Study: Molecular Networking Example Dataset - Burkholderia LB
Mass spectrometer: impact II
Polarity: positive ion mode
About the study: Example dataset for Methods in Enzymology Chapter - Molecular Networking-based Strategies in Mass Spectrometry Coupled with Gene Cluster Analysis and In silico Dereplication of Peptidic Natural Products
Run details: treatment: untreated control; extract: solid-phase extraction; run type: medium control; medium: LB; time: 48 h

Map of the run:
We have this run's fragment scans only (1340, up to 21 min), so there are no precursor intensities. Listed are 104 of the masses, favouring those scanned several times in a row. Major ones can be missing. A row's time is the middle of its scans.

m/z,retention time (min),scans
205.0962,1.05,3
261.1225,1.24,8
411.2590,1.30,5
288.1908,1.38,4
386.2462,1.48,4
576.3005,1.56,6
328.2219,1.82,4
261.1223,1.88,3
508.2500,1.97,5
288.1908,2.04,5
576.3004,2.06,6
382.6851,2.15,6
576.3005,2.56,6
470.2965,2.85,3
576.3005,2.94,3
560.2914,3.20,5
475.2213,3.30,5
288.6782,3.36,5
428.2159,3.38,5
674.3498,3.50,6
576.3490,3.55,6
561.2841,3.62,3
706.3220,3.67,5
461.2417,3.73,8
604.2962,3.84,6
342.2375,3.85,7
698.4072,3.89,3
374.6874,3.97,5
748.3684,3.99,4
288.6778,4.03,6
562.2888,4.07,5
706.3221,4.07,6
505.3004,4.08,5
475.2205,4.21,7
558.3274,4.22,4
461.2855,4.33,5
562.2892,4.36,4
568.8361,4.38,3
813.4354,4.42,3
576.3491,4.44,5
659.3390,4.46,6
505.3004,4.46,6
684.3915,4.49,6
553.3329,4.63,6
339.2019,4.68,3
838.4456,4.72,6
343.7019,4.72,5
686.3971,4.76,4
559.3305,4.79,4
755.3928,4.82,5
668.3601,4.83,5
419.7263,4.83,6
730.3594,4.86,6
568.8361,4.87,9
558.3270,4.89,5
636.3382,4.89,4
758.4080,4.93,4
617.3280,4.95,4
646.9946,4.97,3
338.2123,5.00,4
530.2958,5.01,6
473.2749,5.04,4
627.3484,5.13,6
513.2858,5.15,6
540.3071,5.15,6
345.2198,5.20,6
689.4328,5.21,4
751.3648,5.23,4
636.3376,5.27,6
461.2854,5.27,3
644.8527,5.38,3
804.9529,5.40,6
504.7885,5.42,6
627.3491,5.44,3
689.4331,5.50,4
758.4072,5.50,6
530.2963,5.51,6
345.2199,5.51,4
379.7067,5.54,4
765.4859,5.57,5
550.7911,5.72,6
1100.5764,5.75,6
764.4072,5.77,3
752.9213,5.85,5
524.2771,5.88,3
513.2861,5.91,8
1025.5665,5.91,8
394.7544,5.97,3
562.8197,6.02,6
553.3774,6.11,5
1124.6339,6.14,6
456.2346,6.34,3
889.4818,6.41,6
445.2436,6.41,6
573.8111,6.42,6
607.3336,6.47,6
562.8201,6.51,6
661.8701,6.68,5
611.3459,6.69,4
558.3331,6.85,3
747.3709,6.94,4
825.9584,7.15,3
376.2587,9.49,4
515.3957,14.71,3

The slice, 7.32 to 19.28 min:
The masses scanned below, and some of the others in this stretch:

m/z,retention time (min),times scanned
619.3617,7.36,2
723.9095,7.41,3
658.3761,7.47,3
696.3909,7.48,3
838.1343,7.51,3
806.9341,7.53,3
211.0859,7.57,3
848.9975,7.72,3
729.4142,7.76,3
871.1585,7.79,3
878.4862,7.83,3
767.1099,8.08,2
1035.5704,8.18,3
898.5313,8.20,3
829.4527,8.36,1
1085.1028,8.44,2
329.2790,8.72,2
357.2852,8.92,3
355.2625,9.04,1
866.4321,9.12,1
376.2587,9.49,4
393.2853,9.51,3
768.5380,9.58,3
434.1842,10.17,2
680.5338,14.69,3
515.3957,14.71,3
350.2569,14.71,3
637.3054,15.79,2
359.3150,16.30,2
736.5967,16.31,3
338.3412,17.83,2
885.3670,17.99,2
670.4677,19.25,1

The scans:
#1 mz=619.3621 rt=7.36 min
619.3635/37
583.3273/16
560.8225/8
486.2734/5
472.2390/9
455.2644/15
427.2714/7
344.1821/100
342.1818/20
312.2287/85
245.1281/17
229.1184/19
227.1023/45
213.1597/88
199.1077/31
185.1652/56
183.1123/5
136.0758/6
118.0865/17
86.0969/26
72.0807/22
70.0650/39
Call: Fragments with one fitting formula: 136.0758 C8H10NO+, 118.0865 C5H12NO2+, 72.0807 C4H10N+, 70.0650 C4H8N+. No formula scored well. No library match.

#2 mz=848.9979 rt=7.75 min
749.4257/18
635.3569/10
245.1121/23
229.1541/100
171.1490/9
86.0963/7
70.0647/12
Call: Fragments with one fitting formula: 171.1490 C9H19N2O+, 86.0963 C5H12N+, 70.0647 C4H8N+. No formula scored well. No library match.

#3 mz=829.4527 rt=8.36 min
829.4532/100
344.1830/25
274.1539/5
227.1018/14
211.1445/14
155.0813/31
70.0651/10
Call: Fragments with one fitting formula: 155.0813 C7H11N2O2+, 70.0651 C4H8N+. No formula scored well. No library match.

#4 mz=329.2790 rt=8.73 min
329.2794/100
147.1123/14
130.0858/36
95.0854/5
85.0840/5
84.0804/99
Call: Tentatively Lauroyl Lysine, CCCCCCCCCCCC(=O)NCCCCC(N)C(=O)O or a related isomer (C18H36N2O3, [M+H]+). Class: Carboxylic acids and derivatives.
Peaks: 84.0804: C5H10N+ | 95.0854: C7H11+ | 130.0858: C6H12NO2+ loss of C12H25NO | 147.1123: C6H15N2O2+ loss of C12H22O | 329.2794: C18H37N2O3+ precursor

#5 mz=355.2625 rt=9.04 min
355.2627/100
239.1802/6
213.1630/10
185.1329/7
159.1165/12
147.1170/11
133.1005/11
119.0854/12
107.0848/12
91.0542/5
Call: Ion C24H35O2+, likely [M+H-2H2O]+ of C24H38O4; structure open. Class: Steroids and steroid derivatives. A better scan would help confirm this.
Ranked candidates for C24H38O4 [M+H-2H2O]+: Apocholic acid, CC(CCC(=O)O)C1CCC2=C3CCC4CC(O)CCC4(C)C3CC(O)C21C 43% | something else 57%
Peaks: 91.0542: C7H7+ | 107.0848: C8H11+ | 119.0854: C9H11+ | 133.1005: C10H13+ | 147.1170: C11H15+ | 159.1165: C12H15+ loss of C12H20O2 | 185.1329: C14H17+ loss of C10H18O2 | 213.1630: C16H21+ loss of C8H14O2 | 355.2627: C24H35O2+ precursor

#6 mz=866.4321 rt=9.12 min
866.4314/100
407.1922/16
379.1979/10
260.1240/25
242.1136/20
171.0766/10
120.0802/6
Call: Fragments with one fitting formula: 171.0766 C7H11N2O3+, 120.0802 C8H10N+. No formula scored well. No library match.

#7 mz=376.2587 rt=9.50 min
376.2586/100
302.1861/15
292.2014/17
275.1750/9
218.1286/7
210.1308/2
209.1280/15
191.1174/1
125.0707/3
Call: Tentatively CC(C)(C)C(=O)Nc1cc(NC(=O)C(C)(C)C)cc(NC(=O)C(C)(C)C)c1 (C21H33N3O3, [M+H]+). Class: Benzene and substituted derivatives.
Ranked candidates for C21H33N3O3 [M+H]+: CC(C)(C)C(=O)Nc1cc(NC(=O)C(C)(C)C)cc(NC(=O)C(C)(C)C)c1 69% | something else 31%
Peaks: 125.0707: C6H9N2O+ | 191.1174: C11H15N2O+ loss of C10H19NO2 | 209.1280: C11H17N2O2+ loss of C10H17NO | 218.1286: C12H16N3O+ loss of C9H18O2 | 275.1750: C16H23N2O2+ loss of C5H11NO | 292.2014: C16H26N3O2+ loss of C5H8O | 302.1861: C17H24N3O2+ loss of C4H10O | 376.2586: C21H34N3O3+ precursor

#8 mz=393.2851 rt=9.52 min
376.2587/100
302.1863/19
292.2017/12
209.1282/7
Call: Comes out with scan 7, and together they fit one molecule, C21H33N3O3, as [M+H]+ there and [M+NH4]+ here. Tentatively CC(C)(C)C(=O)Nc1cc(NC(=O)C(C)(C)C)cc(NC(=O)C(C)(C)C)c1 (C21H33N3O3, [M+NH4]+). Class: Benzene and substituted derivatives.
Ranked candidates for C21H33N3O3 [M+NH4]+: CC(C)(C)C(=O)Nc1cc(NC(=O)C(C)(C)C)cc(NC(=O)C(C)(C)C)c1 65% | N-[3,5-bis(2-methylbutanoylamino)phenyl]-2-methylbutanamide, CCC(C)C(=O)Nc1cc(NC(=O)C(C)CC)cc(NC(=O)C(C)CC)c1 5% | something else 30%
Peaks: 209.1282: C11H17N2O2+ loss of C10H20N2O | 292.2017: C16H26N3O2+ loss of C5H11NO | 302.1863: C19H26O3+• | 376.2587: C21H34N3O3+ loss of NH3

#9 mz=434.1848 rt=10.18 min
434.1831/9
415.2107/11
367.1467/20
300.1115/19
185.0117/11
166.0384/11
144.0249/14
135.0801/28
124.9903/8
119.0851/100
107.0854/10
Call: Fragments with one fitting formula: 135.0801 C9H11O+, 119.0851 C9H11+, 107.0854 C8H11+. No formula scored well. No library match.

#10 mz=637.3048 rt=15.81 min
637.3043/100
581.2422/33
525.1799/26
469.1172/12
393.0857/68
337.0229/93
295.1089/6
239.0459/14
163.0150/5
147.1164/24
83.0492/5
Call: Tentatively CC(C)(C)c1ccc(OP2(=O)OCC3(CO2)COP(=O)(Oc2ccc(C(C)(C)C)cc2C(C)(C)C)OC3)c(C(C)(C)C)c1 (C33H50O8P2, [M+H]+).
Ranked candidates for C33H50O8P2 [M+H]+: CC(C)(C)c1ccc(OP2(=O)OCC3(CO2)COP(=O)(Oc2ccc(C(C)(C)C)cc2C(C)(C)C)OC3)c(C(C)(C)C)c1 63% | something else 37%
Peaks: 83.0492: C5H7O+ | 147.1164: C11H15+ | 163.0150: C5H8O4P+ | 239.0459: C11H12O4P+ | 295.1089: C15H20O4P+ | 337.0229: C11H15O8P2+ | 393.0857: C15H23O8P2+ | 469.1172: C21H27O8P2+ loss of C12H24 | 525.1799: C25H35O8P2+ loss of C8H16 | 581.2422: C29H43O8P2+ loss of C4H8 | 637.3043: C33H51O8P2+ precursor

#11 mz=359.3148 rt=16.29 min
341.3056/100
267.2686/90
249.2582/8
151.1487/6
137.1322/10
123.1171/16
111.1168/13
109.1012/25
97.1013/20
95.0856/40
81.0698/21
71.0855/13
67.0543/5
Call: Probably MG 18:0, C21H42O4, as [M+H]+.

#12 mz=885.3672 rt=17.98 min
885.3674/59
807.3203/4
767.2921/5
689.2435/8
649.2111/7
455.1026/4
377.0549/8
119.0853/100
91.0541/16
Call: Fragments with one fitting formula: 119.0853 C9H11+, 91.0541 C7H7+. No formula scored well. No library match.

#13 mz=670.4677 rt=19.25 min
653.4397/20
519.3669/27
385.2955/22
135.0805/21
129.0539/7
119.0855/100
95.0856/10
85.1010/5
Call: Ion formula probably C40H64NO7+.
Peaks: 85.1010: C6H13+ | 95.0856: C7H11+ | 119.0855: C9H11+ | 129.0539: C6H9O3+ | 135.0805: C9H11O+ | 385.2955: C25H39NO2+• | 519.3669: C31H51O6+ loss of C9H13NO | 653.4397: C40H61O7+ loss of NH3

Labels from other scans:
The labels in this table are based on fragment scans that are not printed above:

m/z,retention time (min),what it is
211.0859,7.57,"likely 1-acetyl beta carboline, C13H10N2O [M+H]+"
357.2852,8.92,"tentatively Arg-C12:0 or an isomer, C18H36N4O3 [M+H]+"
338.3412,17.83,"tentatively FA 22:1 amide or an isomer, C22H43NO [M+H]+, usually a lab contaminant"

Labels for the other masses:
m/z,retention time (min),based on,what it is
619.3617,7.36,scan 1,not assigned
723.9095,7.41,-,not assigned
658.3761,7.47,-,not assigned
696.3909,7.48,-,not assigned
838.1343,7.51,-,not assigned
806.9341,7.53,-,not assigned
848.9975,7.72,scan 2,not assigned
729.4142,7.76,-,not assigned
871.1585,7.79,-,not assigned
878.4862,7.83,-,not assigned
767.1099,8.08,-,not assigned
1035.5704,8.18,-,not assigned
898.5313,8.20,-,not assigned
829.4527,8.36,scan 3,not assigned
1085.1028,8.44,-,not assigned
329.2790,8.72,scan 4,"tentatively Lauroyl Lysine or an isomer, C18H36N2O3 [M+H]+"
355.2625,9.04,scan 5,probably C24H38O4 [M+H-2H2O]+
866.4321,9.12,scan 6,not assigned
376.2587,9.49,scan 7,"tentatively CC(C)(C)C(=O)Nc1cc(NC(=O)C(C)(C)C)cc(NC(=O)C(C)(C)C)c1, C21H33N3O3 [M+H]+, usually a lab contaminant"
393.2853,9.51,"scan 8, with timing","probably [M+NH4]+ of the molecule that gives 376.2587 (C21H33N3O3), usually a lab contaminant"
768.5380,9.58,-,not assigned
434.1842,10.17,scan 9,not assigned
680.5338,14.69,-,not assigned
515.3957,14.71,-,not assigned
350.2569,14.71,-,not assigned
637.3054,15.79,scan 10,"tentatively CC(C)(C)c1ccc(OP2(=O)OCC3(CO2)COP(=O)(Oc2ccc(C(C)(C)C)cc2C(C)(C)C)OC3)c(C(C)(C)C)c1, C33H50O8P2 [M+H]+, usually a lab contaminant"
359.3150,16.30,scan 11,"likely MG 18:0, C21H42O4 [M+H]+"
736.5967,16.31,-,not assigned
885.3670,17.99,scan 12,not assigned
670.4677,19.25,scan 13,tentatively C40H64NO7+

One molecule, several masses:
- At 9.49 min, 2 masses probably come from one molecule, tentatively CC(C)(C)C(=O)Nc1cc(NC(=O)C(C)(C)C)cc(NC(=O)C(C)(C)C)c1 (C21H33N3O3), usually a lab contaminant: 376.2587 [M+H]+ and 393.2853 [M+NH4]+.